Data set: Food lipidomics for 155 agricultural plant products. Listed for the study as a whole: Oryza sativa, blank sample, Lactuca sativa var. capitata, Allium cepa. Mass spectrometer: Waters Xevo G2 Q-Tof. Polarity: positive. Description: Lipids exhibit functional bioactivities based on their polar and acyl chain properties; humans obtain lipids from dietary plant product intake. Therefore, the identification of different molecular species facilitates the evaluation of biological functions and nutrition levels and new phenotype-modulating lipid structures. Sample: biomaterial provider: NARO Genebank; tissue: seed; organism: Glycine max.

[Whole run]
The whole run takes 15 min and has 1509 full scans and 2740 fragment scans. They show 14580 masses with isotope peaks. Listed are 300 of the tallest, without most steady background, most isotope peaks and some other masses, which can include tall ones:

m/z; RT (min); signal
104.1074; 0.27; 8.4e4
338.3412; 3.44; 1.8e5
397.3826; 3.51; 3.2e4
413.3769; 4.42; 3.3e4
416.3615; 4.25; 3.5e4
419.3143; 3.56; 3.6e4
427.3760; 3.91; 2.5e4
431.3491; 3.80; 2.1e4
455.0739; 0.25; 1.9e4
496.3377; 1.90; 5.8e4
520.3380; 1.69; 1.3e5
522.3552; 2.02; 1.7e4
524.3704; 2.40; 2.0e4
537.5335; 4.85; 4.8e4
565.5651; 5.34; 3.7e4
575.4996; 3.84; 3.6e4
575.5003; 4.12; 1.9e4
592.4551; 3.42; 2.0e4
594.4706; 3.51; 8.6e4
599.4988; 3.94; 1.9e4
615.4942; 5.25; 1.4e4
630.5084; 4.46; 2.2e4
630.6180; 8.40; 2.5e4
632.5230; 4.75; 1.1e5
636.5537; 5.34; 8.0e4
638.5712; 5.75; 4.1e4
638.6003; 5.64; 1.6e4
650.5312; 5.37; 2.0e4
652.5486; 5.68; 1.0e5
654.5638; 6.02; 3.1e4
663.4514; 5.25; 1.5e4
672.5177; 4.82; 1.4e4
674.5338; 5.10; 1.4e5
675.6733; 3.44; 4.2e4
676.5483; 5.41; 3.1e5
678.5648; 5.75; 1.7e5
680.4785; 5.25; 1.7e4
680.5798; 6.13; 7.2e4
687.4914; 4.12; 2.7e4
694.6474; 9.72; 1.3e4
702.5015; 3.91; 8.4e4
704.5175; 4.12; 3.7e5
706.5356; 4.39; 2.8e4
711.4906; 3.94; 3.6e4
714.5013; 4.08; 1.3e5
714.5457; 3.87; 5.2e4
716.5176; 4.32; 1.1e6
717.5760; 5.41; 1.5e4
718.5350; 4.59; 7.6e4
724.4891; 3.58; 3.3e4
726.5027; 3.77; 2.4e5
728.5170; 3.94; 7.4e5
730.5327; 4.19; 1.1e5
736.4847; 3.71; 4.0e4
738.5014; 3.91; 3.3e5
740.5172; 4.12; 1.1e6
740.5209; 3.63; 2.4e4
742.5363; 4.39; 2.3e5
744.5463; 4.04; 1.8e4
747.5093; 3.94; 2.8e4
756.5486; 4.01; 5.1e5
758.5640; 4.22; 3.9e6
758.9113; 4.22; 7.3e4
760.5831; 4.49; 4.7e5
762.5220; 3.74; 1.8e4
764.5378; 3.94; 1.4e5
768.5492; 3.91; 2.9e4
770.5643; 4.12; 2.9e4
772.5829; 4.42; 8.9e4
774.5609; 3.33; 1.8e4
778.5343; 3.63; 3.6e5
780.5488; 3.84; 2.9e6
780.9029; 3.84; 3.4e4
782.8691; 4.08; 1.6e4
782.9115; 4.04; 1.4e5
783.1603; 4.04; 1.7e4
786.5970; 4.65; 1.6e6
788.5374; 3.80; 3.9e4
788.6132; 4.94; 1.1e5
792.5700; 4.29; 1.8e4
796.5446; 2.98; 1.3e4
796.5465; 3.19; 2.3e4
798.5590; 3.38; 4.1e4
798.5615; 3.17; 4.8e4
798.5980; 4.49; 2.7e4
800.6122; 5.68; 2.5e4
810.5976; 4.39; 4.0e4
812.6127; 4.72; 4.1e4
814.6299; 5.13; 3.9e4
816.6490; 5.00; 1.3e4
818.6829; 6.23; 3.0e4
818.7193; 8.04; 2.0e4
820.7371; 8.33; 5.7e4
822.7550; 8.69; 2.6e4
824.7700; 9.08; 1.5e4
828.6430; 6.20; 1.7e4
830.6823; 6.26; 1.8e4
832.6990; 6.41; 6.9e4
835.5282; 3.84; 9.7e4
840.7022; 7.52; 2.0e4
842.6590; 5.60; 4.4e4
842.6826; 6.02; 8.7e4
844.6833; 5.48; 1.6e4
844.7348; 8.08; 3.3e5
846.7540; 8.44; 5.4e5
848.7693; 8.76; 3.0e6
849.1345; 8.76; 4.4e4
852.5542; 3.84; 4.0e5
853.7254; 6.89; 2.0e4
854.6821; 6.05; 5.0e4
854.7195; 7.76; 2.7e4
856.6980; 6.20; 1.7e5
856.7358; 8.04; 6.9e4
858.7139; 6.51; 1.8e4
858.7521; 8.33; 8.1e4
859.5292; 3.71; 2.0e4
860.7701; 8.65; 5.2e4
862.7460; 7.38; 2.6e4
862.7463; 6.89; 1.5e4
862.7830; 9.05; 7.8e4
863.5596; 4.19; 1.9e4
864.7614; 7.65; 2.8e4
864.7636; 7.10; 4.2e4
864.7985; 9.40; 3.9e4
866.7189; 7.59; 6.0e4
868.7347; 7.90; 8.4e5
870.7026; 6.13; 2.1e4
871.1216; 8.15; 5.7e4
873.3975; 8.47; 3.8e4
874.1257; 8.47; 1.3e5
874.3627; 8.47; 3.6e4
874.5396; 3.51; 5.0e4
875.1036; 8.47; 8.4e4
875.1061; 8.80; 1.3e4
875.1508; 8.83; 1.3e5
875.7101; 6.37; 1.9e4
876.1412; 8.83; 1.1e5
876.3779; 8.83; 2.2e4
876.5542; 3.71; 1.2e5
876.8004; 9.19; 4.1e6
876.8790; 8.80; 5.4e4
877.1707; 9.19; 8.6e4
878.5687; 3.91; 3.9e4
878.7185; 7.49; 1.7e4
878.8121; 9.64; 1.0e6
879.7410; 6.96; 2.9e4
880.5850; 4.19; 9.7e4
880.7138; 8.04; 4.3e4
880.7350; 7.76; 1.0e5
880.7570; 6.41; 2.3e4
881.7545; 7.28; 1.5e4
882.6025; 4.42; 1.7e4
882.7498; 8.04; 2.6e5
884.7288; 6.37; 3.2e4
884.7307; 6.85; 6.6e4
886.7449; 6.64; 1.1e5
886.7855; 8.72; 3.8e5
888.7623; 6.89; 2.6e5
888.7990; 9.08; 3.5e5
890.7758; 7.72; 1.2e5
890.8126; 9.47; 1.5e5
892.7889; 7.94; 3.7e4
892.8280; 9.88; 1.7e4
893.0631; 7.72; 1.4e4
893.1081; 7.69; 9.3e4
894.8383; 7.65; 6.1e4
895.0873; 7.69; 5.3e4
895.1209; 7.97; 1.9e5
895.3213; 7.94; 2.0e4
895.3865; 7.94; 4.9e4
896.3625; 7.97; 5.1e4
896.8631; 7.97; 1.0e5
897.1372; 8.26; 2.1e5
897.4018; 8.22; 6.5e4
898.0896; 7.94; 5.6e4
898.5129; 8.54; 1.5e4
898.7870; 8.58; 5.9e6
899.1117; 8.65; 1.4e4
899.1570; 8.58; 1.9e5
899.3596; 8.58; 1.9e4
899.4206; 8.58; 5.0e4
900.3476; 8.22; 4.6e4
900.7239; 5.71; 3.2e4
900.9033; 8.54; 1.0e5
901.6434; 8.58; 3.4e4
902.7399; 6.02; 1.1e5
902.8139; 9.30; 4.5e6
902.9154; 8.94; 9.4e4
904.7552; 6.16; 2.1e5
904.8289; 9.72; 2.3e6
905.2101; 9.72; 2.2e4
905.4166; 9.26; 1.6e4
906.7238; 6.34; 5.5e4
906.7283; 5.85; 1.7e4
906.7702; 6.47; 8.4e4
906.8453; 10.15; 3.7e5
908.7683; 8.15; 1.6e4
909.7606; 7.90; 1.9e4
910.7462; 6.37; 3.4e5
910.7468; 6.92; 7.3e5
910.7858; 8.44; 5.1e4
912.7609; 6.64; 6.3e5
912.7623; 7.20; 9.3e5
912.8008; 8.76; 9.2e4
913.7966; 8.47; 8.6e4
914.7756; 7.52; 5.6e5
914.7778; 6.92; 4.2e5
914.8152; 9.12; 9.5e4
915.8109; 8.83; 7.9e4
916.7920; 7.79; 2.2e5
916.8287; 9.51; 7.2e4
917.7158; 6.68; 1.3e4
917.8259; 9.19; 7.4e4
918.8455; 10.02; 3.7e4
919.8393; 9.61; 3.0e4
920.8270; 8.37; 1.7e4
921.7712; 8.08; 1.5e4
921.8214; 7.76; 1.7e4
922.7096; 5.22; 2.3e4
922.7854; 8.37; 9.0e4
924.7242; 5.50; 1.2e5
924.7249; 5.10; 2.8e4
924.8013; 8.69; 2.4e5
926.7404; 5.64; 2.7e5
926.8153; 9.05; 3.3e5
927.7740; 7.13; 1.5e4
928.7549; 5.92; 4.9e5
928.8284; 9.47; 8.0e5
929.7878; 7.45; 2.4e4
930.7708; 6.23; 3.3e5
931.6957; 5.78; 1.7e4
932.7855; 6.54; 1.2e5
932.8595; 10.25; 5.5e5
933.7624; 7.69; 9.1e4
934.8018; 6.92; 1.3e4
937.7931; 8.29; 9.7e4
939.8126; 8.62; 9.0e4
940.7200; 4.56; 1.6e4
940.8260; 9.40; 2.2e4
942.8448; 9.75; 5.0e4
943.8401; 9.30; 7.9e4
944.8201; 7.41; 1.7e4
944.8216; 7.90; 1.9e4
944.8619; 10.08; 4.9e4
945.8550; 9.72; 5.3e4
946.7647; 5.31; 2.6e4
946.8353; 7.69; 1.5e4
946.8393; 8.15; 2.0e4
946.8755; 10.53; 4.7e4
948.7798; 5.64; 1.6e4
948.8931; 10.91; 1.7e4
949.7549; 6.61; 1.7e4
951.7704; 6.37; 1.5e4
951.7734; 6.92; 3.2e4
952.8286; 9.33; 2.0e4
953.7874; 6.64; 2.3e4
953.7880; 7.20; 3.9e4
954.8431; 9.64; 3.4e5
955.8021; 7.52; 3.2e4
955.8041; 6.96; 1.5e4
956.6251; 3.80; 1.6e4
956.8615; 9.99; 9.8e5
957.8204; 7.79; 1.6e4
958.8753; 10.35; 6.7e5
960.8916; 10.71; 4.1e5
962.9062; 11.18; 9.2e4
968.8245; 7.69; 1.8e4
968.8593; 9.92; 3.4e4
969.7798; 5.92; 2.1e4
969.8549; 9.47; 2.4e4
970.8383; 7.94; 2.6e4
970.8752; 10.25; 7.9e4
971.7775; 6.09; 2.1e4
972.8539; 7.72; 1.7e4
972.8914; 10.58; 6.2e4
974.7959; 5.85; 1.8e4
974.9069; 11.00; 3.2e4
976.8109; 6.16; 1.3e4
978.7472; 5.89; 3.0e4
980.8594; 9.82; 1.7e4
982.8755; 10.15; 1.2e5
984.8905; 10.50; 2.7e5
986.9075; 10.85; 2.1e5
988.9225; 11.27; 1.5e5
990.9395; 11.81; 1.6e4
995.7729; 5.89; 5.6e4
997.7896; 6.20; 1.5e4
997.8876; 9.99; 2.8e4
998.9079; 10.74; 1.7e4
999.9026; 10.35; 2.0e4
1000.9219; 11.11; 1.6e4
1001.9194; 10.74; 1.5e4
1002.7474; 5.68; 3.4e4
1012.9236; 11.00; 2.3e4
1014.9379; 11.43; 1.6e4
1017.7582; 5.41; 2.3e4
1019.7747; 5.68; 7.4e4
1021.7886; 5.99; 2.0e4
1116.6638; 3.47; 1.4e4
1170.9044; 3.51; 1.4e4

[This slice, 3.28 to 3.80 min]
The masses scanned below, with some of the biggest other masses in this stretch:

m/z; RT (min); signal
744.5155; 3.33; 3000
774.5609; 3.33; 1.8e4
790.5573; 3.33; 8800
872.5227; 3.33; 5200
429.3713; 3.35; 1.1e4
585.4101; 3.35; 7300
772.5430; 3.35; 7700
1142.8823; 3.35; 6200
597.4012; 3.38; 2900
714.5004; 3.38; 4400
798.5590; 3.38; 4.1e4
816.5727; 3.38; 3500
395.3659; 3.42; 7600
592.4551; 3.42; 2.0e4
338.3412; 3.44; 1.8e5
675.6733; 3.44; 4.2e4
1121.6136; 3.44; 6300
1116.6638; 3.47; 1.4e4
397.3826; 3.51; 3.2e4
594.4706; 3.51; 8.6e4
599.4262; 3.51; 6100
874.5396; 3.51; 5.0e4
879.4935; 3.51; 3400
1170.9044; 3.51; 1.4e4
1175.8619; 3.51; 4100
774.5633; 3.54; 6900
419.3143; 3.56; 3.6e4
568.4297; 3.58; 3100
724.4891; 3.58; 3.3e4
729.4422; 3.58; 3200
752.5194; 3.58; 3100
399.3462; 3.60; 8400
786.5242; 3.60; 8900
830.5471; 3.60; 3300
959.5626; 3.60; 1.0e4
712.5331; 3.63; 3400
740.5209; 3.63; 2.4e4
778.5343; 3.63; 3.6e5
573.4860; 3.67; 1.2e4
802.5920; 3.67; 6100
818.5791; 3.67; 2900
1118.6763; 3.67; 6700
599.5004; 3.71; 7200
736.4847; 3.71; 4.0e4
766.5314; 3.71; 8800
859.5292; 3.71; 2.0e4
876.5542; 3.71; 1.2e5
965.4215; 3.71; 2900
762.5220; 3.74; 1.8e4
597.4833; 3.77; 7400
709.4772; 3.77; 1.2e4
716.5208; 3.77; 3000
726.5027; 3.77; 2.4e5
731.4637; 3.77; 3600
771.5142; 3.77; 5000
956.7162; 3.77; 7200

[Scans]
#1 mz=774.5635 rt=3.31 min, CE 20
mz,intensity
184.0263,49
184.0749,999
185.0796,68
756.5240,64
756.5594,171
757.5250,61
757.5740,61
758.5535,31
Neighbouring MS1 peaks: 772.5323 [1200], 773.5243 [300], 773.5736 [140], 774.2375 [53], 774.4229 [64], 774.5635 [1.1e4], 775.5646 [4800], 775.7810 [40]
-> Ion C42H81NO9P+, likely [M+H]+ of C42H80NO9P; structure open. Confidence 0.93. Likely class: Glycerophospholipids.
Annotated peaks:
- 756.5594: C42H79NO8P+ loss of H2O

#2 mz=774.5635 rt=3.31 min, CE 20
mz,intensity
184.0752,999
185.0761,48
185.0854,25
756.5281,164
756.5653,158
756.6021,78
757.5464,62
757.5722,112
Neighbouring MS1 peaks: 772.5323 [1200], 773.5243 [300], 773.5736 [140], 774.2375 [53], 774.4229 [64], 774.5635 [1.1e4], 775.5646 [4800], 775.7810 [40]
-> Ion C42H81NO9P+, likely [M+H]+ of C42H80NO9P; structure open. Confidence 0.90. Likely class: Glycerophospholipids. This scan alone may not settle the call.
Annotated peaks:
- 184.0752: C12H10NO+

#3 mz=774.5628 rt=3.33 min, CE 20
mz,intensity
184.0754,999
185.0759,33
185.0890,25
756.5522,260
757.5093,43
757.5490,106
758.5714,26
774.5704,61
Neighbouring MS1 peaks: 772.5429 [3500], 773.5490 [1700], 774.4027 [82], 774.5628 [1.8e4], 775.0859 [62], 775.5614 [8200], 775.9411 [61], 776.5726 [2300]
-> Ion C42H81NO9P+, likely [M+H]+ of C42H80NO9P; structure open. Confidence 0.79.
Annotated peaks:
- 184.0754: C12H10NO+
- 756.5522: C42H79NO8P+ loss of H2O
- 774.5704: precursor

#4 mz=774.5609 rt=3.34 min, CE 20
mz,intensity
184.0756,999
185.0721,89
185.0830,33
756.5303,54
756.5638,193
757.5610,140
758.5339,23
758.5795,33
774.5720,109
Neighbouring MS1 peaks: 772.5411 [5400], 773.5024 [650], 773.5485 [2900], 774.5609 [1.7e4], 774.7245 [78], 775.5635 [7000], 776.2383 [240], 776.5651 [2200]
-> Ion C42H81NO9P+, likely [M+H]+ of C42H80NO9P; structure open. Confidence 0.95. Likely class: Glycerophospholipids.
Annotated peaks:
- 184.0756: C12H10NO+
- 774.5720: precursor

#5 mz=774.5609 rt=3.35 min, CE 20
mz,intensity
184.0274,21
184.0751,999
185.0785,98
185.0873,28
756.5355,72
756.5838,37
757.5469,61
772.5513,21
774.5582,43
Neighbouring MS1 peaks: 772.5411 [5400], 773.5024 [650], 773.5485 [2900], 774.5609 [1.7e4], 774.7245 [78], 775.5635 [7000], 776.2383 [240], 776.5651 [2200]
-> Ion C42H81NO9P+, likely [M+H]+ of C42H80NO9P; structure open. Confidence 0.93. Likely class: Glycerophospholipids.

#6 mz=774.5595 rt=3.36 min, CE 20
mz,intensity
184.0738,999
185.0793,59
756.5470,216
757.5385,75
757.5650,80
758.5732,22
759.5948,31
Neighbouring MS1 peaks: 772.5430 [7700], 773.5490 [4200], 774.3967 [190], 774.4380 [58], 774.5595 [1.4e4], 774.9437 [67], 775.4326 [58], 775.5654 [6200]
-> Ion C42H81NO9P+, likely [M+H]+ of C42H80NO9P; structure open. Confidence 0.78. Likely class: Glycerophospholipids.
Annotated peaks:
- 184.0738: C5H15NO4P+
- 757.5385: C42H78O9P+ loss of NH3

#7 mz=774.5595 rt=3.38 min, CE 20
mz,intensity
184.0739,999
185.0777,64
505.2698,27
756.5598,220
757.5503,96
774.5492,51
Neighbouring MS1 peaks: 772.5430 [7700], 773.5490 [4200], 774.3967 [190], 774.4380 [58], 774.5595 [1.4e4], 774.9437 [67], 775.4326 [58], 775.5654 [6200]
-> Ion C42H81NO9P+, likely [M+H]+ of C42H80NO9P; structure open. Confidence 0.78. Likely class: Glycerophospholipids.
Annotated peaks:
- 184.0739: C5H15NO4P+
- 756.5598: C42H79NO8P+ loss of H2O

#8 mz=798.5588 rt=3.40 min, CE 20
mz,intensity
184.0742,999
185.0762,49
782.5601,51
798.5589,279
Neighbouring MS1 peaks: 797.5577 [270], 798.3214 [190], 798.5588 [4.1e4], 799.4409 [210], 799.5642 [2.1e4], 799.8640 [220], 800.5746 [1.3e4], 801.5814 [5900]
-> Ion C44H81NO9P+, likely [M+H]+ of C44H80NO9P; structure open. Confidence 0.82. Likely class: Glycerophospholipids.
Annotated peaks:
- 184.0742: C5H15NO4P+
- 798.5589: precursor

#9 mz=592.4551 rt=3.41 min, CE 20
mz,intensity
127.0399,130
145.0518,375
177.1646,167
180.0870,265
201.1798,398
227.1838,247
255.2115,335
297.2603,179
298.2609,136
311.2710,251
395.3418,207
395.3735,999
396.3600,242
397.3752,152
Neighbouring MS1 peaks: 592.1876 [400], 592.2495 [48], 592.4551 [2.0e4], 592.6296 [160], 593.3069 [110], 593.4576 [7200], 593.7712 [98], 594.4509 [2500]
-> Tentative composition C35H62NO6+. Confidence 0.56.
Annotated peaks:
- 127.0399: C6H7O3+
- 177.1646: C13H21+
- 180.0870: C6H14NO5+
- 255.2115: C19H27+
- 297.2603: C22H33+

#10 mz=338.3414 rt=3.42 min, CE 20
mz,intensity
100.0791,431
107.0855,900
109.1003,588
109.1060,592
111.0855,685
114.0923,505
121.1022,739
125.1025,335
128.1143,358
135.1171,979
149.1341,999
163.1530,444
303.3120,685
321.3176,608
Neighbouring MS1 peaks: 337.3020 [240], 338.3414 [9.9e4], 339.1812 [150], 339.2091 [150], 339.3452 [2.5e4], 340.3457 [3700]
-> Composition C22H44NO+; not identified further.

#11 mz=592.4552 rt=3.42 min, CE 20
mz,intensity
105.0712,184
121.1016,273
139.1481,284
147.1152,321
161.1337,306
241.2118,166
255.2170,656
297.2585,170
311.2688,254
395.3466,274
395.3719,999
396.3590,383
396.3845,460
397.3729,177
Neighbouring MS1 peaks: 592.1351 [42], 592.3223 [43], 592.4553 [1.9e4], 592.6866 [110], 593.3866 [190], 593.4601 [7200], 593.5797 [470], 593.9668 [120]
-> Tentative composition C35H62NO6+.

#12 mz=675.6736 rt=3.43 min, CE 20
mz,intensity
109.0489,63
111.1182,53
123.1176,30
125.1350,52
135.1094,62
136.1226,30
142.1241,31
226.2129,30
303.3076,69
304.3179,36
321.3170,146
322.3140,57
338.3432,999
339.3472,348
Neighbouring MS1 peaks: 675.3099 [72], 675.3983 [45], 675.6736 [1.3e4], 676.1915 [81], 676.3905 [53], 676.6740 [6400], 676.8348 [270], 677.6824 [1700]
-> A weak lead: FA 22:1 amide, C22H43NO, [2M+H]+. This ion alone may not settle the call. Confidence 0.66.
Annotated peaks:
- 111.1182: C8H15+
- 303.3076: C22H39+
- 321.3170: C22H41O+
- 338.3432: C22H44NO+

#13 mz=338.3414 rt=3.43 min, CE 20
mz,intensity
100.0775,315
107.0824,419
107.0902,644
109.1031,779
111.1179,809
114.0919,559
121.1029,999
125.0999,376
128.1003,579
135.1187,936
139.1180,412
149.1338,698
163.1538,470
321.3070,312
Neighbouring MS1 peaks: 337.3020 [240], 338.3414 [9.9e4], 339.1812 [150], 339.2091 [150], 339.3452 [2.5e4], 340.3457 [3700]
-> Appears at about the same time as scan 12, and together they fit one molecule, C22H43NO, as [2M+H]+ there and [M+H]+ here. That would make the ion C22H44NO+.

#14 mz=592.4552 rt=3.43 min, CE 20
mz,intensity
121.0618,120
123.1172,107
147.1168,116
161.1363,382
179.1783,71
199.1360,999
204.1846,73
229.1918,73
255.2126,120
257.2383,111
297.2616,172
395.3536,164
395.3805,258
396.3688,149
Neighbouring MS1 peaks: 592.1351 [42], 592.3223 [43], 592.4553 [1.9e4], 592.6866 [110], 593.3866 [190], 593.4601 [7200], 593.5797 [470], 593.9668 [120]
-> Tentative composition C35H62NO6+. Confidence 0.56.
Annotated peaks:
- 123.1172: C9H15+
- 147.1168: C11H15+
- 255.2126: C19H27+
- 395.3536: C25H47O3+

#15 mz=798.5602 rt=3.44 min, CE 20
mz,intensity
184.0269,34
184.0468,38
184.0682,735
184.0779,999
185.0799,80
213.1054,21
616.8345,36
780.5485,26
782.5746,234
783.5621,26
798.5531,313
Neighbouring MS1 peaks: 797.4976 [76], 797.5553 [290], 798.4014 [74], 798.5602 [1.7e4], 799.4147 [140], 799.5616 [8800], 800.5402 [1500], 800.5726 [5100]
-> Tentative composition C44H81NO9P+. Some main peaks are unassigned, so the spectrum may be mixed.

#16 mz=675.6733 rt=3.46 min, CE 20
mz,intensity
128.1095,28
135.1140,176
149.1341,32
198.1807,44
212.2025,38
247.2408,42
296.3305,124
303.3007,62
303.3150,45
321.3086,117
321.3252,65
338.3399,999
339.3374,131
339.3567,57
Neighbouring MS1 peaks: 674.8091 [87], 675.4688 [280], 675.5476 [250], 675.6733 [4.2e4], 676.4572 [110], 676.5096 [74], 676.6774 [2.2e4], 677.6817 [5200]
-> A weak lead: FA 22:1 amide, C22H43NO, [2M+H]+. This ion alone may not settle the call. Confidence 0.72.
Annotated peaks:
- 135.1140: C5H15N2O2+
- 247.2408: C18H31+
- 296.3305: C20H42N+
- 303.3007: C17H39N2O2+
- 321.3252: C21H41N2+
- 338.3399: C22H44NO+
- 339.3374: C21H43N2O+

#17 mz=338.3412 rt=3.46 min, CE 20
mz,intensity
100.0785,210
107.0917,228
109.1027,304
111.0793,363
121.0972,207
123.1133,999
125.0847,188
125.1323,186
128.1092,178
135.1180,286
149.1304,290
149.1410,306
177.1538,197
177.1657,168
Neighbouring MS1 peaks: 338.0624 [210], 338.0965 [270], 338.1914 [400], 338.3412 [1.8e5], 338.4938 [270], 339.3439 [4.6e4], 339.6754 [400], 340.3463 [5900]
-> Comes out with scan 12, and the two masses fit one molecule, C22H43NO, as [2M+H]+ there and [M+H]+ here. That would make the ion C22H44NO+.

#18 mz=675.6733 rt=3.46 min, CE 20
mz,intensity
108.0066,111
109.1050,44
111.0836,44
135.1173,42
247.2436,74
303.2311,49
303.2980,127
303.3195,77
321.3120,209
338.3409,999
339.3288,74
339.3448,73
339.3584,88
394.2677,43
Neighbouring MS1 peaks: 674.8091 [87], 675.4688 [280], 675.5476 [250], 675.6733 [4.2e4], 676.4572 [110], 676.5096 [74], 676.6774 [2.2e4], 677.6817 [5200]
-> A weak lead: FA 22:1 amide, C22H43NO, [2M+H]+. This ion alone may not settle the call. Confidence 0.53.
Annotated peaks:
- 135.1173: C10H15+
- 247.2436: C18H31+
- 303.2311: C20H31O2+
- 338.3409: C22H44NO+
- 339.3288: C22H43O2+

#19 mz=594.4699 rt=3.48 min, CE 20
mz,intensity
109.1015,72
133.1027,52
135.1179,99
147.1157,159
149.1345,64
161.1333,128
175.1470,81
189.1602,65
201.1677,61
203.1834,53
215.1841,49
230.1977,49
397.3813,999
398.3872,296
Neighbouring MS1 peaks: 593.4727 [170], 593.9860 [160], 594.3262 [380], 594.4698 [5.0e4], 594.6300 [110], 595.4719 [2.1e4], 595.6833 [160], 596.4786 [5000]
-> Tentatively Daucosterol, CCC(CCC(C)C1CCC2C3CC=C4CC(OC5OC(CO)C(O)C(O)C5O)CCC4(C)C3CCC12C)C(C)C or a related isomer (C35H60O6, [M+NH4]+). Confidence 0.55. Likely class: Steroids and steroid derivatives.
Annotated peaks:
- 109.1015: C8H13+
- 133.1027: C10H13+
- 135.1179: C10H15+
- 161.1333: C12H17+
- 397.3813: C29H49+

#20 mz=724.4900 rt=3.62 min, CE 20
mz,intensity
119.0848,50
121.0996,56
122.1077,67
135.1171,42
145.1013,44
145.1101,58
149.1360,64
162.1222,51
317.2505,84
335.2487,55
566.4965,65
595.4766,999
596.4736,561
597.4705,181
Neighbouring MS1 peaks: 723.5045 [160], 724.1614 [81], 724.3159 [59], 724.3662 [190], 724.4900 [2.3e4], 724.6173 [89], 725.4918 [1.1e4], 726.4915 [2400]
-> Composition C40H71NO8P+; not identified further. Confidence 0.98. Likely class: Glycerophospholipids.
Annotated peaks:
- 119.0848: C9H11+
- 135.1171: C10H15+
- 145.1013: C11H13+
- 317.2505: C21H33O2+
- 595.4766: C39H63O4+

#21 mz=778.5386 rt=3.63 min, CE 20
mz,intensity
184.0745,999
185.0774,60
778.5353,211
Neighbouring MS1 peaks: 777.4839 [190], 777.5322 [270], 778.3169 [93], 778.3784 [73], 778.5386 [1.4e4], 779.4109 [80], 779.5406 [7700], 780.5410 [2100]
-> Ion C44H77NO8P+, likely [M+H]+ of C44H76NO8P; structure open. Confidence 0.96. Likely class: Glycerophospholipids.
Annotated peaks:
- 184.0745: C5H15NO4P+
- 778.5353: precursor

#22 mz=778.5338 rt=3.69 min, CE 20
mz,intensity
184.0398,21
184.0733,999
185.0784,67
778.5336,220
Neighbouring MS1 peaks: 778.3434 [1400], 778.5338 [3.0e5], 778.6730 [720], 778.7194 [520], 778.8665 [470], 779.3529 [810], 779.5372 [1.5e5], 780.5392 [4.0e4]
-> Lipid: PC 36:6 (C44H76NO8P, [M+H]+). Sum composition; the individual chains are not resolved.
Annotated peaks:
- 184.0733: C5H15NO4P+
- 778.5336: precursor

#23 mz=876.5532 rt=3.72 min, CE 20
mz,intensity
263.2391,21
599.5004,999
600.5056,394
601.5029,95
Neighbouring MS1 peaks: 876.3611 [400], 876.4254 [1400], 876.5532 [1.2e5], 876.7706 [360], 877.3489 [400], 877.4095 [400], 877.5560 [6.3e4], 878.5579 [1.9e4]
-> Lipid: PI 36:4 (C45H79O13P, [M+NH4]+). Only the total of carbons and double bonds is known.

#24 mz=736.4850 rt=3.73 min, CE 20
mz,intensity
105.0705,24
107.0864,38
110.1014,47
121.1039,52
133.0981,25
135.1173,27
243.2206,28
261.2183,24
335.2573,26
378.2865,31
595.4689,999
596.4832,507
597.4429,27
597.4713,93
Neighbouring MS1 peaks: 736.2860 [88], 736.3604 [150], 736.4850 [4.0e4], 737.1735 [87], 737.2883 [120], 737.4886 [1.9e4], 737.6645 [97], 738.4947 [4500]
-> Level 3: PE 36:6 | C41H70NO8P | [M+H]+.
Annotated peaks:
- 596.4832: C35H67NO4P+

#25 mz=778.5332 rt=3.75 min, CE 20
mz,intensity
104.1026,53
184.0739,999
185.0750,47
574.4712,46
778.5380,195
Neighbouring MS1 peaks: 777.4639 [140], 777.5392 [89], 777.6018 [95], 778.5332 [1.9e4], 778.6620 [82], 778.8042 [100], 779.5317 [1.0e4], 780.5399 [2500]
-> PC 36:6, C44H76NO8P, [M+H]+; phosphatidylcholine by its class-specific fragments.
Annotated peaks:
- 184.0739: C5H15NO4P+
- 778.5380: precursor

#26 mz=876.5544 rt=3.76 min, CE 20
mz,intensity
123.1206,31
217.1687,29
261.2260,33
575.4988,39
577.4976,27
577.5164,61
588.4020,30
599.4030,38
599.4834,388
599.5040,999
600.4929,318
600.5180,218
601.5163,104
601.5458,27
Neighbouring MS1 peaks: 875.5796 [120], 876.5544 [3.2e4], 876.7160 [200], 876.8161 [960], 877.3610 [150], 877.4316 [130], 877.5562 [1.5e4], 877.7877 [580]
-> Composition C45H83NO13P+; not identified further. Confidence 0.95. Likely class: Glycerophospholipids.
Annotated peaks:
- 599.5040: C39H67O4+

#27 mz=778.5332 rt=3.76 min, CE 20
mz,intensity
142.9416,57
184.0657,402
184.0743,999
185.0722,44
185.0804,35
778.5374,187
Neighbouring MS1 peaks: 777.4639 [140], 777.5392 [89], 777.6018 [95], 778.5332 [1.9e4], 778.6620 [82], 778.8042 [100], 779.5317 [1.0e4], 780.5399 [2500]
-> phosphatidylcholine; PC 36:6; C44H76NO8P; [M+H]+. Only the total of carbons and double bonds is known.
Annotated peaks:
- 184.0743: C5H15NO4P+
- 778.5374: precursor

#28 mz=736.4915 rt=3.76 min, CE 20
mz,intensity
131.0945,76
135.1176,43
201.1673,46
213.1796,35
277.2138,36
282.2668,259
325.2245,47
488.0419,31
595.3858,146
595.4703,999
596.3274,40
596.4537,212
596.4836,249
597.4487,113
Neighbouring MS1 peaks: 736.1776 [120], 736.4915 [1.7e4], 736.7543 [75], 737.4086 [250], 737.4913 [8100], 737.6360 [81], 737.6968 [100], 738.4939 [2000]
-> PE 36:6, C41H70NO8P, [M+H]+; phosphatidylethanolamine by its class-specific fragments.
Annotated peaks:
- 135.1176: C10H15+
- 596.4836: C35H67NO4P+

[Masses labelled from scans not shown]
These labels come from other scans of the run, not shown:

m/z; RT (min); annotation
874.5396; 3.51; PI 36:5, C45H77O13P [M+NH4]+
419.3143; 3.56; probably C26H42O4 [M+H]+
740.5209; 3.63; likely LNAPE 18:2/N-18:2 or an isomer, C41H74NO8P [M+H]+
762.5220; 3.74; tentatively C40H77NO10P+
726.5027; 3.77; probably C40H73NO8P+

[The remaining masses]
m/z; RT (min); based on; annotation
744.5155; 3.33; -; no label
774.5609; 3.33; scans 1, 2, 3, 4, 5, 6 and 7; probably C42H80NO9P [M+H]+
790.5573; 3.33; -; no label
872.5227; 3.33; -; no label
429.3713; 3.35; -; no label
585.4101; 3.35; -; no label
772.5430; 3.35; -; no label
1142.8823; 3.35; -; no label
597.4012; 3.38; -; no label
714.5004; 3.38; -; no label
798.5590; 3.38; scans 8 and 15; probably C44H80NO9P [M+H]+
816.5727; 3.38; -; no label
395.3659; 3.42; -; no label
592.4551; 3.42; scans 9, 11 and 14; tentatively C35H62NO6+
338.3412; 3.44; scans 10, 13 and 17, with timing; probably [M+H]+ of the molecule that gives 675.6733 (tentatively FA 22:1 amide), usually a lab contaminant
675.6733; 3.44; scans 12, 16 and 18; tentatively FA 22:1 amide, C22H43NO [2M+H]+, usually a lab contaminant
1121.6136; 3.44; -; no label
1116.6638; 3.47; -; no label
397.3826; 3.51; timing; probably an in-source fragment of the molecule that gives 594.4706 (tentatively Daucosterol or an isomer)
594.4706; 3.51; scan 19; tentatively Daucosterol or an isomer, C35H60O6 [M+NH4]+
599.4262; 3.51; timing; probably [M+Na]+ of the molecule that gives 594.4706 (tentatively Daucosterol or an isomer)
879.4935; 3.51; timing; probably [M+Na]+ of the molecule that gives 874.5396 (PI 36:5)
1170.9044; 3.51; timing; probably [2M+NH4]+ of the molecule that gives 594.4706 (tentatively Daucosterol or an isomer)
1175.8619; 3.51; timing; probably [2M+Na]+ of the molecule that gives 594.4706 (tentatively Daucosterol or an isomer)
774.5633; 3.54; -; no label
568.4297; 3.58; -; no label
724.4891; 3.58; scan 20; C40H71NO8P+
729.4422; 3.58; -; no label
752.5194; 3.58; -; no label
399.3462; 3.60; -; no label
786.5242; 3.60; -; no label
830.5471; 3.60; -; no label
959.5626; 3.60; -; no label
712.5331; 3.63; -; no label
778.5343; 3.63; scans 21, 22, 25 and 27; PC 36:6, C44H76NO8P [M+H]+
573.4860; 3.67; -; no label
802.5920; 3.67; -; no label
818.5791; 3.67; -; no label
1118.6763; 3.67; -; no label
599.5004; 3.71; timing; probably an in-source fragment of the molecule that gives 876.5542 (PI 36:4)
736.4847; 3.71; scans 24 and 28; PE 36:6, C41H70NO8P [M+H]+
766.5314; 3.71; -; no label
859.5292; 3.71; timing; probably [M+H]+ of the molecule that gives 876.5542 (PI 36:4)
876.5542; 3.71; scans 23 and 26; PI 36:4, C45H79O13P [M+NH4]+
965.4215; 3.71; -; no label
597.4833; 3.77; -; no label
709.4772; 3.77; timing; probably [M+H]+ of the molecule that gives 726.5027 (C40H69O8P)
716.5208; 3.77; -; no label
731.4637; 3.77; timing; probably [M+Na]+ of the molecule that gives 726.5027 (C40H69O8P)
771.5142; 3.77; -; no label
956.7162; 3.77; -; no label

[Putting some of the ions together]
- At 3.44 min, 2 masses probably come from one molecule, tentatively FA 22:1 amide (C22H43NO), usually a lab contaminant: 675.6733 [2M+H]+ and 338.3412 [M+H]+.
- At 3.51 min, 2 masses probably come from one molecule, PI 36:5 (C45H77O13P): 874.5396 [M+NH4]+ and 879.4935 [M+Na]+.
- At 3.51 min, 5 masses probably come from one molecule, tentatively Daucosterol or an isomer (C35H60O6): 594.4706 [M+NH4]+, 599.4262 [M+Na]+, 1175.8619 [2M+Na]+, 1170.9044 [2M+NH4]+ and 397.3826 fragment.
- At 3.71 min, 3 masses probably come from one molecule, PI 36:4 (C45H79O13P): 876.5542 [M+NH4]+, 859.5292 [M+H]+ and 599.5004 fragment.
- At 3.77 min, 3 masses probably come from one molecule, C40H69O8P: 726.5027 [M+NH4]+, 709.4772 [M+H]+ and 731.4637 [M+Na]+.